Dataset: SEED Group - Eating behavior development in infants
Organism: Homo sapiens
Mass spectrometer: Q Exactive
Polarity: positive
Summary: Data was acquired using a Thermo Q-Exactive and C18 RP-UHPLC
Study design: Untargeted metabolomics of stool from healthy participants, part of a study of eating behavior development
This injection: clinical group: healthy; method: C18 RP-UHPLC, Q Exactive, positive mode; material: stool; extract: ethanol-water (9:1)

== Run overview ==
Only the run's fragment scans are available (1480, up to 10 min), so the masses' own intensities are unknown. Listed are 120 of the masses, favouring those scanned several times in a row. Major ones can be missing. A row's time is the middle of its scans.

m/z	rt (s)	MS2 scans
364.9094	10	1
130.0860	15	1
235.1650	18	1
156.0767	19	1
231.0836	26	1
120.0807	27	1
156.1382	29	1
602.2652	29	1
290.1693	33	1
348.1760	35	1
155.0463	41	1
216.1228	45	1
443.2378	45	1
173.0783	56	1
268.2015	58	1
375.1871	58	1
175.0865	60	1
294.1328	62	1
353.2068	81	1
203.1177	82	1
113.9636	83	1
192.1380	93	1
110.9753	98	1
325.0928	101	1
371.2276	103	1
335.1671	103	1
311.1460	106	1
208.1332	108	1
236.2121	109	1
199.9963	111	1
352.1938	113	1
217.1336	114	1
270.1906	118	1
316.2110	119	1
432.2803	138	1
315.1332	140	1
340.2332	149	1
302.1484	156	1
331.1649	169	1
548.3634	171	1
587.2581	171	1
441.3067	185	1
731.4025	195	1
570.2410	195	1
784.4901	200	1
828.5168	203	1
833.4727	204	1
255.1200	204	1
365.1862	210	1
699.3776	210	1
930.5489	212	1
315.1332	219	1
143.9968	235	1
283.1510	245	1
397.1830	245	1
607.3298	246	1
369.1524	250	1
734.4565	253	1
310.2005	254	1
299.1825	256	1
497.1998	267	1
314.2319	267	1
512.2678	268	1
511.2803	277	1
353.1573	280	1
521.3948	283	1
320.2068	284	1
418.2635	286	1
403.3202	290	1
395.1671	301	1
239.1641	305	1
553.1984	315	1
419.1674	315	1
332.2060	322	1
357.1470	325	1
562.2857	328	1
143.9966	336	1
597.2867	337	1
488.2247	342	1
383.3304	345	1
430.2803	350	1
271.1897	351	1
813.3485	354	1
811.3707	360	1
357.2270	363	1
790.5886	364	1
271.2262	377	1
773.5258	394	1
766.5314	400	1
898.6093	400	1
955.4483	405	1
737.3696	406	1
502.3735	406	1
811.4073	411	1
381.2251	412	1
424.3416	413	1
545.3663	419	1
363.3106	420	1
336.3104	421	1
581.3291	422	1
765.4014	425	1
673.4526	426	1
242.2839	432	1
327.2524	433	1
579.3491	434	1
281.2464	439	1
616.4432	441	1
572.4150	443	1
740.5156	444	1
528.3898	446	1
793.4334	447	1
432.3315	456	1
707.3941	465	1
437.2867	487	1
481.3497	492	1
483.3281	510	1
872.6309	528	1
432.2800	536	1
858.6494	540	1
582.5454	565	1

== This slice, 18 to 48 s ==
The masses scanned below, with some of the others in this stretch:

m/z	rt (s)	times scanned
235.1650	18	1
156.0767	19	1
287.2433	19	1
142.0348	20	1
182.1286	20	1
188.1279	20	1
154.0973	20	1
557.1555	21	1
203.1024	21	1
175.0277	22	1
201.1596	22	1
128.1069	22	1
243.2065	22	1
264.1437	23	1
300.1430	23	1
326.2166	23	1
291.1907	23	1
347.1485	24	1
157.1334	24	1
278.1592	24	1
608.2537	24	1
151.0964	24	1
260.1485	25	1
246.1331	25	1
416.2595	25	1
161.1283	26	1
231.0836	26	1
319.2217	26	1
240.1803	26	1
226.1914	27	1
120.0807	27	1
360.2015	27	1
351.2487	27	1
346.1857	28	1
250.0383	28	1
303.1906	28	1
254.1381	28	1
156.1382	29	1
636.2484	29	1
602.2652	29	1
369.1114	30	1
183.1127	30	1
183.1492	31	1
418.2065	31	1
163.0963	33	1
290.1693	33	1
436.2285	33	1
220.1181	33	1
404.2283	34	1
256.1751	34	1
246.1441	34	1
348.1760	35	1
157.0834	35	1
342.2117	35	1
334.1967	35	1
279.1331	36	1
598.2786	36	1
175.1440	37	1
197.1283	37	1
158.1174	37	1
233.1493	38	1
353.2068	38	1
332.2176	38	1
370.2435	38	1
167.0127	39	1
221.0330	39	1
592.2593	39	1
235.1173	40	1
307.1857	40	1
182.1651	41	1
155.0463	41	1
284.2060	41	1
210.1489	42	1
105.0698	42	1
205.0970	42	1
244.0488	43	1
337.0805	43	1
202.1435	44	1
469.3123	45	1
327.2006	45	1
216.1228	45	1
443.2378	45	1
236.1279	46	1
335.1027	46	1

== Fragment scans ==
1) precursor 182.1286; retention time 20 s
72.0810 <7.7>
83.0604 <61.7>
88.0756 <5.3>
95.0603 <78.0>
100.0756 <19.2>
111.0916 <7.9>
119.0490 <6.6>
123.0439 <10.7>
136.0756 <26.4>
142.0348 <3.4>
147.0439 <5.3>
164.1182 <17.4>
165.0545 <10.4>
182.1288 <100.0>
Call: Fragments: 164.1182 C9H14N3+, 136.0756 C8H10NO+, 111.0916 C6H11N2+, 100.0756 C5H10NO+, 95.0603 C5H7N2+, 83.0604 C4H7N2+. Likely formula C9H15N3O ([M+H]+, ion C9H16N3O+).

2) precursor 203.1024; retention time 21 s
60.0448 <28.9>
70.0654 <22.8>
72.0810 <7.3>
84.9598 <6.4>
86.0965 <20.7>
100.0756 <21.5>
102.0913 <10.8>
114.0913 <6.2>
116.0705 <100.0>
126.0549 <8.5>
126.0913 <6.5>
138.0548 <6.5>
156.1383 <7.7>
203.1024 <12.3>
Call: Peaks explained: 116.0705 C5H10NO2+, 102.0913 C5H12NO+, 100.0756 C5H10NO+, 86.0965 C5H12N+, 70.0654 C4H8N+, 60.0448 C2H6NO+. [M+H]+ of C8H14N2O4; a weak lead is Ser-Pro, NC(CO)C(=O)N1CCCC1C(=O)O or something close to it.

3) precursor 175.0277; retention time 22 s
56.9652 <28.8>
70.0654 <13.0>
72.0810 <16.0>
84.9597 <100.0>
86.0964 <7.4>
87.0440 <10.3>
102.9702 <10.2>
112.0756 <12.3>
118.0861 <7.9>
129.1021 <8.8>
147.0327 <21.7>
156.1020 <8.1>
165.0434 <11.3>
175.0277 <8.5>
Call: Likely calcium adduct ion: CaC5H11O4+.

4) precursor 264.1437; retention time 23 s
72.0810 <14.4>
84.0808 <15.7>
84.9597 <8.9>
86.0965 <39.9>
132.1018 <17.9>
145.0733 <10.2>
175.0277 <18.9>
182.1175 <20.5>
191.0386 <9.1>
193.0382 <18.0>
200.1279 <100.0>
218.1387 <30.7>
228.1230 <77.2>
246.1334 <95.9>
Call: Assigned ions: 246.1334 C11H20NO5+, 228.1230 C11H18NO4+, 200.1279 C10H18NO3+. Likely formula C11H21NO6 ([M+H]+, ion C11H22NO6+). Likely class: Carboxylic acids and derivatives.
Candidates for C11H21NO6 [M+H]+, with the chance of each: CC(C)CC(NCC(=O)C(O)C(O)CO)C(=O)O (0.19); CC(C)CC(NCC1(O)OCC(O)C1O)C(=O)O (in silico) (0.06); other (0.75)

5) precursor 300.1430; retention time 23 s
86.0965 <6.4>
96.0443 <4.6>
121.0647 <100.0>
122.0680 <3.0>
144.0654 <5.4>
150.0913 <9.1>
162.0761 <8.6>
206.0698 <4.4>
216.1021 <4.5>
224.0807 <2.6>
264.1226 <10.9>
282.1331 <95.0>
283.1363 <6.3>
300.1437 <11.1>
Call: Assigned ions: 282.1331 C14H20NO5+, 264.1226 C14H18NO4+, 121.0647 C8H9O+. Likely formula C14H21NO6 ([M+H]+, ion C14H22NO6+).
Candidates for C14H21NO6 [M+H]+, with the chance of each: Oc1ccc(CCNCC2(O)OCC(O)C(O)C2O)cc1 (in silico) (0.06); OCC1OC(O)(CNCCc2ccc(O)cc2)C(O)C1O (in silico) (0.05); other (0.89)

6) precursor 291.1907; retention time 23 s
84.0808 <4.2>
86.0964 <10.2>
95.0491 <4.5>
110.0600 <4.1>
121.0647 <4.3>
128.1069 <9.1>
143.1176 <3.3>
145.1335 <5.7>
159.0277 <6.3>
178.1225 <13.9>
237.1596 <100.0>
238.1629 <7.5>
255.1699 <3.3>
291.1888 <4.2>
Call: Likely formula C13H26N2O5 ([M+H]+, ion C13H27N2O5+).

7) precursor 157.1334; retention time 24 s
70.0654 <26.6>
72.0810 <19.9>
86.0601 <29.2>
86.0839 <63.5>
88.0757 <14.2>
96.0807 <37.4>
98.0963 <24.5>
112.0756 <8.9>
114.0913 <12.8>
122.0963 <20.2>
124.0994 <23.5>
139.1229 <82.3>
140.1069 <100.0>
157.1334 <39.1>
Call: Fragments: 140.1069 C8H14NO+, 139.1229 C8H15N2+, 96.0807 C6H10N+, 86.0601 C4H8NO+. Ion formula C8H17N2O+; adduct and structure open.

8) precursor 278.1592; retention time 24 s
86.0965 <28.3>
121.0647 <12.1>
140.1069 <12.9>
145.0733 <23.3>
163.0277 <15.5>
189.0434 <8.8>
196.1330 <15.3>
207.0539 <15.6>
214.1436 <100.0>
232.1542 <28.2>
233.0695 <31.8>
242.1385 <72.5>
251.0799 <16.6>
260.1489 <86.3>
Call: Fragments: 260.1489 C12H22NO5+, 242.1385 C12H20NO4+, 214.1436 C11H20NO3+. Likely formula C12H23NO6 ([M+H]+, ion C12H24NO6+).

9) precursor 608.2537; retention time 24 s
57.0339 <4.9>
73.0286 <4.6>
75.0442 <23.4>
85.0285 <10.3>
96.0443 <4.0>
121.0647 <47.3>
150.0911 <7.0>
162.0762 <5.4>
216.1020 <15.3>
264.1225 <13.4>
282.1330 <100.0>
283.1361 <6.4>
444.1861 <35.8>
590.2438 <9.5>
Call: Fragments: 444.1861 C20H30NO10+, 282.1330 C14H20NO5+, 121.0647 C8H9O+, 75.0442 C3H7O2+. Ion formula C26H42NO15+; adduct and structure open. Likely class: Organooxygen compounds.

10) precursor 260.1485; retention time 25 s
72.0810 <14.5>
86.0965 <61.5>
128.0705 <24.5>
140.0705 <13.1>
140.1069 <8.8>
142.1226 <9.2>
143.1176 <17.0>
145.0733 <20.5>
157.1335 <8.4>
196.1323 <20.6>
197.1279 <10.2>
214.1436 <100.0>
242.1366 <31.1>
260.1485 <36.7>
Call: Comes out with scan 8, and together they fit one molecule, C12H23NO6, as [M+H]+ there and [M+H-H2O]+ here. The ion is then C12H22NO5+.

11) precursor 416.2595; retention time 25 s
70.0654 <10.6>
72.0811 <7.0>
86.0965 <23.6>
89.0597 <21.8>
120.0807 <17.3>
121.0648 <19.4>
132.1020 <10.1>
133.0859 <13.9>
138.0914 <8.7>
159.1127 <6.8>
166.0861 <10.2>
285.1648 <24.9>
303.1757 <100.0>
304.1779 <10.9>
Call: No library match. Formula: undetermined. By mass alone: 121.0648 C8H9O+, 120.0807 C8H10N+, 89.0597 C4H9O2+, 86.0965 C5H12N+, 70.0654 C4H8N+.

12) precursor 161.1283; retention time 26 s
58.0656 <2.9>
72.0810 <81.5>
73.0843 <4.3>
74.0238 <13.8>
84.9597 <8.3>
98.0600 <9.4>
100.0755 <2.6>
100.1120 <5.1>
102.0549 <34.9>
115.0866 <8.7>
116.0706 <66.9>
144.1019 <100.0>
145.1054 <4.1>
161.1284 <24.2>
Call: Assigned product ions: 144.1019 C7H14NO2+, 116.0706 C5H10NO2+, 102.0549 C4H8NO2+, 98.0600 C5H8NO+, 74.0238 C2H4NO2+, 72.0810 C4H10N+. Ion formula C7H17N2O2+; adduct and structure open.

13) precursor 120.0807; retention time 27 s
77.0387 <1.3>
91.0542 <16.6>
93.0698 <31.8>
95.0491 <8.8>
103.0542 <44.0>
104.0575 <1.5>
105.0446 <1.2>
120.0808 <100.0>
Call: Fragment formulas: 103.0542 C8H7+, 93.0698 C7H9+, 91.0542 C7H7+. Ion formula C8H10N+; adduct and structure open.

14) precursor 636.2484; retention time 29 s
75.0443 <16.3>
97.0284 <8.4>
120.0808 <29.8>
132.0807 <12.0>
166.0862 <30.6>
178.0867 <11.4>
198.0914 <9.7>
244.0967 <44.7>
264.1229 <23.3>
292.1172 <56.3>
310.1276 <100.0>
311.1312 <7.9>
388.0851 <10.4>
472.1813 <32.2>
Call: Peaks explained: 472.1813 C21H30NO11+, 310.1276 C15H20NO6+, 292.1172 C15H18NO5+, 244.0967 C14H14NO3+, 166.0862 C9H12NO2+, 120.0808 C8H10N+. Likely formula C27H41NO16 ([M+H]+, ion C27H42NO16+). Likely class: Organooxygen compounds.

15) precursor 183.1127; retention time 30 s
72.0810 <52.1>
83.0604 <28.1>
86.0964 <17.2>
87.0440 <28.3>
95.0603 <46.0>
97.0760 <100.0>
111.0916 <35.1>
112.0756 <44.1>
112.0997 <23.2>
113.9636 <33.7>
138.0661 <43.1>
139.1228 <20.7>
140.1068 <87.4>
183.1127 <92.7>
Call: Peaks explained: 140.1068 C8H14NO+, 97.0760 C5H9N2+, 72.0810 C4H10N+. Ion formula C9H15N2O2+; adduct and structure open.

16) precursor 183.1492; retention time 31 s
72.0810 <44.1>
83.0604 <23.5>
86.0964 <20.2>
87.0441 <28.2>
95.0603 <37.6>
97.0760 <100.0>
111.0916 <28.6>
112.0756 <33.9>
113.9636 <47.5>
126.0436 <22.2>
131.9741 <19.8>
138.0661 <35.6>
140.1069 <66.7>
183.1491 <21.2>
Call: Peaks explained: 140.1069 C8H14NO+, 97.0760 C5H9N2+. Ion formula C10H19N2O+; adduct and structure open.

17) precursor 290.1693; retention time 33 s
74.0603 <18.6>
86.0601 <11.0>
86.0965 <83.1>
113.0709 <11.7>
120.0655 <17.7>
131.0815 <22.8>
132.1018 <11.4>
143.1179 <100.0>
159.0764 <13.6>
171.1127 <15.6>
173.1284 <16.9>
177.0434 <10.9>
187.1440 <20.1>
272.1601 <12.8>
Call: Likely formula C12H23N3O5 ([M+H]+, ion C12H24N3O5+).

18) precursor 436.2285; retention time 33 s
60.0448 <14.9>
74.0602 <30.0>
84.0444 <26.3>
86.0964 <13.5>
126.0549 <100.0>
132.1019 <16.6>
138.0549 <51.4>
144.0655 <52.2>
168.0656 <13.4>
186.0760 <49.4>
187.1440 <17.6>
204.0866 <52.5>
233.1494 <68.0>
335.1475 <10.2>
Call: Fragment formulas: 233.1494 C10H21N2O4+, 204.0866 C8H14NO5+, 144.0655 C6H10NO3+, 126.0549 C6H8NO2+. Likely formula C18H33N3O9 ([M+H]+, ion C18H34N3O9+).
Candidates for C18H33N3O9 [M+H]+, with the chance of each: CC(=O)NC1C(OC(C)C(N)C(=O)NC(CC(C)C)C(=O)O)OC(CO)C(O)C1O (in silico) (0.10); CCC(C)C(NC(=O)C(N)C(C)OC1OC(CO)C(O)C(O)C1NC(C)=O)C(=O)O (in silico) (0.06); other (0.84)

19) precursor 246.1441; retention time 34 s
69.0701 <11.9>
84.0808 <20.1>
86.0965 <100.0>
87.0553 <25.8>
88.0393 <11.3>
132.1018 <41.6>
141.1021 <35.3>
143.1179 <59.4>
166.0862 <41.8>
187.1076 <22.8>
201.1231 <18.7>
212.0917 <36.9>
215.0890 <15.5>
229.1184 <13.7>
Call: Peaks explained: 166.0862 C9H12NO2+, 143.1179 C7H15N2O+, 141.1021 C7H13N2O+, 132.1018 C6H14NO2+, 87.0553 C3H7N2O+, 86.0965 C5H12N+. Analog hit: aspartylleucine | CC(C)CC(NC(=O)C(N)CC(=O)O)C(=O)O | [M+H]+ | delta -0.9840 | +HN -O. So [M+H]+ of C10H19N3O4. The formula is firmer than the structure.

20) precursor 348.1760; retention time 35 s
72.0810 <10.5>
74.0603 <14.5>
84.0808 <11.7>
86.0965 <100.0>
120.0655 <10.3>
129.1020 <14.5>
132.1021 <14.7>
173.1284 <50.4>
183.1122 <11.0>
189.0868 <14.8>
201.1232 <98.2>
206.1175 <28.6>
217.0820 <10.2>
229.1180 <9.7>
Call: Assigned ions: 201.1232 C9H17N2O3+, 86.0965 C5H12N+. Likely formula C14H25N3O7 ([M+H]+, ion C14H26N3O7+). Likely class: Polypeptides.

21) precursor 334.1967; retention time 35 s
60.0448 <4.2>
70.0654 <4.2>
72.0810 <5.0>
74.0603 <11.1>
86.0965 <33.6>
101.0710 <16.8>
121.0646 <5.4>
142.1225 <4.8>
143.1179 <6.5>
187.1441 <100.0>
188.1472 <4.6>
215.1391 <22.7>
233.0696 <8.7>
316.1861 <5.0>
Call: Assigned ions: 187.1441 C9H19N2O2+, 86.0965 C5H12N+. Likely formula C14H27N3O6 ([M+H]+, ion C14H28N3O6+). Likely class: Polypeptides.
Candidates for C14H27N3O6 [M+H]+, with the chance of each: Thr-Leu-Thr, CC(C)CC(NC(=O)C(N)C(C)O)C(=O)NC(C(=O)O)C(C)O (0.19); Thr-Ile-Thr, CCC(C)C(NC(=O)C(N)C(C)O)C(=O)NC(C(=O)O)C(C)O (0.11); other (0.70)

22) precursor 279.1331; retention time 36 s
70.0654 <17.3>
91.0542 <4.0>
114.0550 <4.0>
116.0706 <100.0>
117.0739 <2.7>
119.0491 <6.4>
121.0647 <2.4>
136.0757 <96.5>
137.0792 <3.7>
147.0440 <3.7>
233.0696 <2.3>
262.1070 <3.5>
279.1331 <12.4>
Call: Peaks explained: 136.0757 C8H10NO+, 116.0706 C5H10NO2+, 70.0654 C4H8N+. Putatively tyrosyl-proline (C14H18N2O4, [M+H]+): N1(C(=O)C(N)Cc2ccc(O)cc2)CCCC1C(=O)O

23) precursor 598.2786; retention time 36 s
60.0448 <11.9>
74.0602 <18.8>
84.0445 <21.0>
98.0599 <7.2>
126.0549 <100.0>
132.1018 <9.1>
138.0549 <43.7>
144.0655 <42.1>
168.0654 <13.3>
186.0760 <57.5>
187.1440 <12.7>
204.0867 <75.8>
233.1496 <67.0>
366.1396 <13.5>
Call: Peaks explained: 204.0867 C8H14NO5+, 126.0549 C6H8NO2+. Likely formula C24H43N3O14 ([M+H]+, ion C24H44N3O14+).
Candidates for C24H43N3O14 [M+H]+, with the chance of each: CCC(C)C(NC(=O)C(N)C(C)OC1OC(CO)C(O)C(OC2OC(CO)C(O)C(O)C2O)C1NC(C)=O)C(=O)O (in silico) (0.08); CC(=O)NC1C(OC(C)C(N)C(=O)NC(CC(C)C)C(=O)O)OC(CO)C(O)C1OC1OC(CO)C(O)C(O)C1O (in silico) (0.04); other (0.88)

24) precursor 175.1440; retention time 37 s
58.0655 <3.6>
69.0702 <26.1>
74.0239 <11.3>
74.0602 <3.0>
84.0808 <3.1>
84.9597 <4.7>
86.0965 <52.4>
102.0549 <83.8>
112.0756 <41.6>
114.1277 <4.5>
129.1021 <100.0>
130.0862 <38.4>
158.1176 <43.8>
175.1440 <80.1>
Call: Fragment formulas: 129.1021 C6H13N2O+, 102.0549 C4H8NO2+. Likely formula C8H18N2O2 ([M+H]+, ion C8H19N2O2+).
Candidates for C8H18N2O2 [M+H]+, with the chance of each: ethyl N-(5-aminopentyl)carbamate, CCOC(=O)NCCCCCN (0.13); CC(O)C(=O)NCCCCCN (in silico) (0.07); other (0.80)

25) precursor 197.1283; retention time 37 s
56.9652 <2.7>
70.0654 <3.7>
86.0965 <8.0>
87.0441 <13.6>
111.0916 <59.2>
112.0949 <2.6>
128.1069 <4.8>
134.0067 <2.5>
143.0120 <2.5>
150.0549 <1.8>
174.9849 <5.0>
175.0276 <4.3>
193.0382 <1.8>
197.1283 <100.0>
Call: Peaks explained: 111.0916 C6H11N2+, 87.0441 C4H7O2+. Ion formula C10H17N2O2+; adduct and structure open.

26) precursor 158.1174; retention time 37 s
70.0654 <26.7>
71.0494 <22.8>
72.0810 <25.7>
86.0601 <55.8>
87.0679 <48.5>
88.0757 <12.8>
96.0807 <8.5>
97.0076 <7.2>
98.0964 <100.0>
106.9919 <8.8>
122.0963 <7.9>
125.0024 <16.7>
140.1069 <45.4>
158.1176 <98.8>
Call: Comes out with scan 24, and the two masses fit one molecule, C8H18N2O2, as [M+H]+ there and [M+H-NH3]+ here. The ion is then C8H16NO2+.

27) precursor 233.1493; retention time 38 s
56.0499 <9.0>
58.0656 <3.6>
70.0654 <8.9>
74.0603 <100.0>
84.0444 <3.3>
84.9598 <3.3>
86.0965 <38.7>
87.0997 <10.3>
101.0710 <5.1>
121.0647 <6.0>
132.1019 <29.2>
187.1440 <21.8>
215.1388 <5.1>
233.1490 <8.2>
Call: Ion formula C10H21N2O4+; adduct and structure open. Likely class: Carboxylic acids and derivatives.

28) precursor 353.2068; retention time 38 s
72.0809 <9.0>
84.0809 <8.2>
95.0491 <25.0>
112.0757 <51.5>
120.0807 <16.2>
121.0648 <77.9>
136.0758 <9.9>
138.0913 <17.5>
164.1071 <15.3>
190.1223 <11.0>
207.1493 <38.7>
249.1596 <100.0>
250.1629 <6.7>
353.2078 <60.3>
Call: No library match. Formula candidates: C18H29N2O5+, score 0.68. Under C18H29N2O5+: assigned product ions: 249.1596 C14H21N2O2+, 121.0648 C8H9O+, 112.0757 C6H10NO+. Mass differences fit C6H10O4 to 207.1493.

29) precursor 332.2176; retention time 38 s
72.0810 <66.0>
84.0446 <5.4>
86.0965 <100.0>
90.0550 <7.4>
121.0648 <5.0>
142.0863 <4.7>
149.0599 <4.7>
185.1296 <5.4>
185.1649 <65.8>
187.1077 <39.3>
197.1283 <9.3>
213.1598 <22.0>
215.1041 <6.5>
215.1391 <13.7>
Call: Assigned ions: 187.1077 C8H15N2O3+, 185.1649 C10H21N2O+, 86.0965 C5H12N+, 72.0810 C4H10N+. Likely formula C15H29N3O5 ([M+H]+, ion C15H30N3O5+).
Candidates for C15H29N3O5 [M+H]+, with the chance of each: Leu-Val-Thr, CC(C)CC(N)C(=O)NC(C(=O)NC(C(=O)O)C(C)O)C(C)C (0.09); Ile-Val-Thr, CCC(C)C(N)C(=O)NC(C(=O)NC(C(=O)O)C(C)O)C(C)C (0.03); other (0.88)

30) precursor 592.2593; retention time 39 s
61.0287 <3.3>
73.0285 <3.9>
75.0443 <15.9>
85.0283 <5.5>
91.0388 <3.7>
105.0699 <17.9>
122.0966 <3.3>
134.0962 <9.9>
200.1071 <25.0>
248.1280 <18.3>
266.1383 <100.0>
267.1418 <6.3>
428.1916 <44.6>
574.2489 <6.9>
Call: Assigned product ions: 428.1916 C20H30NO9+, 266.1383 C14H20NO4+. Ion formula C26H42NO14+; adduct and structure open. Likely class: Organooxygen compounds.

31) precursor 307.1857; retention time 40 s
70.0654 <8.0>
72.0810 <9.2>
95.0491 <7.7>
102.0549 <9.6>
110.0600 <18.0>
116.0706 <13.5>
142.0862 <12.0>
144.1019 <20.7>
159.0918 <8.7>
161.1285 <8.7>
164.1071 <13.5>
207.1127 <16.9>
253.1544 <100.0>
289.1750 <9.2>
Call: Ion formula probably C13H27N2O6+.

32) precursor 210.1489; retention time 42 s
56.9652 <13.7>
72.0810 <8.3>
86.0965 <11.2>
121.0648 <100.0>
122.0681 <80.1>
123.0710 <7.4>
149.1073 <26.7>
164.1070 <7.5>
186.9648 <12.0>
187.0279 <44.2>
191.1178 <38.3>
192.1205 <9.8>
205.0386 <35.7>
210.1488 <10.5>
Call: Fragment formulas: 121.0648 C8H9O+, 86.0965 C5H12N+. Likely formula C12H19NO2 ([M+H]+, ion C12H20NO2+).

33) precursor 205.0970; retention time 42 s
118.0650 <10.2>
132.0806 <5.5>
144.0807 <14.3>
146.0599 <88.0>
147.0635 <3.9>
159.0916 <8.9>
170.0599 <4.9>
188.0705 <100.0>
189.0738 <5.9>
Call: Fragments: 188.0705 C11H10NO2+, 146.0599 C9H8NO+, 144.0807 C10H10N+. Level 2: Tryptophan | C11H12N2O2 | [M+H]+ | c1cccc2c(CC(N)C(=O)O)c[nH]c12 Could also be O=C(O)CNCc1c[nH]c2ccccc12.

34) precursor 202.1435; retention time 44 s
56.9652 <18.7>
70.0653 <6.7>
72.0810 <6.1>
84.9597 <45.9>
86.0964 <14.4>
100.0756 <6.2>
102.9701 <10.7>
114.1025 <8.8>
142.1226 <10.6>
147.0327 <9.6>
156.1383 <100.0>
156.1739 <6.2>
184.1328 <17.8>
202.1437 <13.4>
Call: Fragments: 184.1328 C10H18NO2+, 156.1383 C9H18NO+. Likely formula C10H19NO3 ([M+H]+, ion C10H20NO3+).

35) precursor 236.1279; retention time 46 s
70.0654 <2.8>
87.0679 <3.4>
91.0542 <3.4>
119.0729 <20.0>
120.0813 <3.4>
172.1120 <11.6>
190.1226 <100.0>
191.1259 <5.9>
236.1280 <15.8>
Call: Assigned ions: 190.1226 C12H16NO+, 172.1120 C12H14N+. Likely formula C13H17NO3 ([M+H]+, ion C13H18NO3+).
Candidates for C13H17NO3 [M+H]+, with the chance of each: CC(=O)C(C)NC(Cc1ccccc1)C(=O)O (in silico) (0.19); other (0.81)

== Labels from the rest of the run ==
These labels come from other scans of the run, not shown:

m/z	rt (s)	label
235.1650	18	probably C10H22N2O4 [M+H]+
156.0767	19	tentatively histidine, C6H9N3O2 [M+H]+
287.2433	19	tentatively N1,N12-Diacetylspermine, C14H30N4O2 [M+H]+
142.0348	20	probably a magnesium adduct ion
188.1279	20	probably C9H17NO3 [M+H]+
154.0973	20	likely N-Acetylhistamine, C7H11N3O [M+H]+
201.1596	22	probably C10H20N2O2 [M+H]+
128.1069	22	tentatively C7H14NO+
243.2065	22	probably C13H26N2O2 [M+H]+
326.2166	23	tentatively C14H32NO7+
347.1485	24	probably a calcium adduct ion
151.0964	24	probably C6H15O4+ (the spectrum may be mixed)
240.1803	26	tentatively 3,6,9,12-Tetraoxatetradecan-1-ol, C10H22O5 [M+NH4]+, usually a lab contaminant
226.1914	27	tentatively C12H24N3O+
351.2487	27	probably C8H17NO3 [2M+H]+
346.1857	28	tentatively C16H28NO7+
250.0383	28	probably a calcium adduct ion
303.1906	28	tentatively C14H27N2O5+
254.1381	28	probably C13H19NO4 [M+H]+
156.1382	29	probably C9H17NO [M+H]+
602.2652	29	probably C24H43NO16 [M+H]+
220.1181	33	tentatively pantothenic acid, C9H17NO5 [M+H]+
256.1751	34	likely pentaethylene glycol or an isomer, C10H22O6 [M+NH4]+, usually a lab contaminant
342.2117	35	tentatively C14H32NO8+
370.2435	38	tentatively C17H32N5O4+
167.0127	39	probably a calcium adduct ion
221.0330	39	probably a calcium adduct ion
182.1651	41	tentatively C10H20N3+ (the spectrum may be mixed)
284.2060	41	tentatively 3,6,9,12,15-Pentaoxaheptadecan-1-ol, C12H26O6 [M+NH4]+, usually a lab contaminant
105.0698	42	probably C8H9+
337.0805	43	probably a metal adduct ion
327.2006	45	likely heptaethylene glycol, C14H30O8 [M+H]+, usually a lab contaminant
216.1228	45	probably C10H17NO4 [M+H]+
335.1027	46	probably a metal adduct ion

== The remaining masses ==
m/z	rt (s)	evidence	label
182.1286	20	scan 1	probably C9H15N3O [M+H]+
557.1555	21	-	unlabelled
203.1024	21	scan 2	tentatively Ser-Pro or an isomer, C8H14N2O4 [M+H]+
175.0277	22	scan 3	probably a calcium adduct ion
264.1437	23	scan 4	probably C11H21NO6 [M+H]+
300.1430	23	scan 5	probably C14H21NO6 [M+H]+
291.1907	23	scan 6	probably C13H26N2O5 [M+H]+
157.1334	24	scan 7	C8H17N2O+
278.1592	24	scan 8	probably C12H23NO6 [M+H]+
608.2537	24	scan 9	C26H42NO15+
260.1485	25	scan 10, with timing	probably [M+H-H2O]+ of the molecule that gives 278.1592 (C12H23NO6)
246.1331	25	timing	probably [M+H-H2O]+ of the molecule that gives 264.1437 (C11H21NO6)
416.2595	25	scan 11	unlabelled
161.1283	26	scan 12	C7H17N2O2+
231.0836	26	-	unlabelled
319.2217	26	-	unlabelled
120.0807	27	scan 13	C8H10N+
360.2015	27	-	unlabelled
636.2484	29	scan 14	probably C27H41NO16 [M+H]+
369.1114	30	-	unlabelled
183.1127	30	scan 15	C9H15N2O2+
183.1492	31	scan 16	C10H19N2O+
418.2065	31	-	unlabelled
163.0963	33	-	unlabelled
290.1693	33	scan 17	probably C12H23N3O5 [M+H]+
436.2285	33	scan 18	probably C18H33N3O9 [M+H]+
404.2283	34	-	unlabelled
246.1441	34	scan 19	probably C10H19N3O4 [M+H]+
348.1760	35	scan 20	probably C14H25N3O7 [M+H]+
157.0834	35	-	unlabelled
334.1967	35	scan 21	probably C14H27N3O6 [M+H]+
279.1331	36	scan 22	putatively tyrosyl-proline, C14H18N2O4 [M+H]+
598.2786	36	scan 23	probably C24H43N3O14 [M+H]+
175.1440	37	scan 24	probably C8H18N2O2 [M+H]+
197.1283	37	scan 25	C10H17N2O2+
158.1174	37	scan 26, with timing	probably [M+H-NH3]+ of the molecule that gives 175.1440 (C8H18N2O2)
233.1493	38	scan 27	C10H21N2O4+
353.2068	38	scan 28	unlabelled
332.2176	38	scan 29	probably C15H29N3O5 [M+H]+
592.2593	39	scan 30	C26H42NO14+
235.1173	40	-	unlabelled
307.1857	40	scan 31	tentatively C13H27N2O6+
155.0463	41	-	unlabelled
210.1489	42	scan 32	probably C12H19NO2 [M+H]+
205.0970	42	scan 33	putatively Tryptophan or an isomer, C11H12N2O2 [M+H]+
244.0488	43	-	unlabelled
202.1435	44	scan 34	probably C10H19NO3 [M+H]+
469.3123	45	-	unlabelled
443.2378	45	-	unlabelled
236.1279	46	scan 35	probably C13H17NO3 [M+H]+

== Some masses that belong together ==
- At 23 s, 2 masses probably come from one molecule, C11H21NO6: 264.1437 [M+H]+ and 246.1331 [M+H-H2O]+.
- At 24 s, 2 masses probably come from one molecule, C12H23NO6: 278.1592 [M+H]+ and 260.1485 [M+H-H2O]+.
- At 37 s, 2 masses probably come from one molecule, C8H18N2O2: 175.1440 [M+H]+ and 158.1174 [M+H-NH3]+.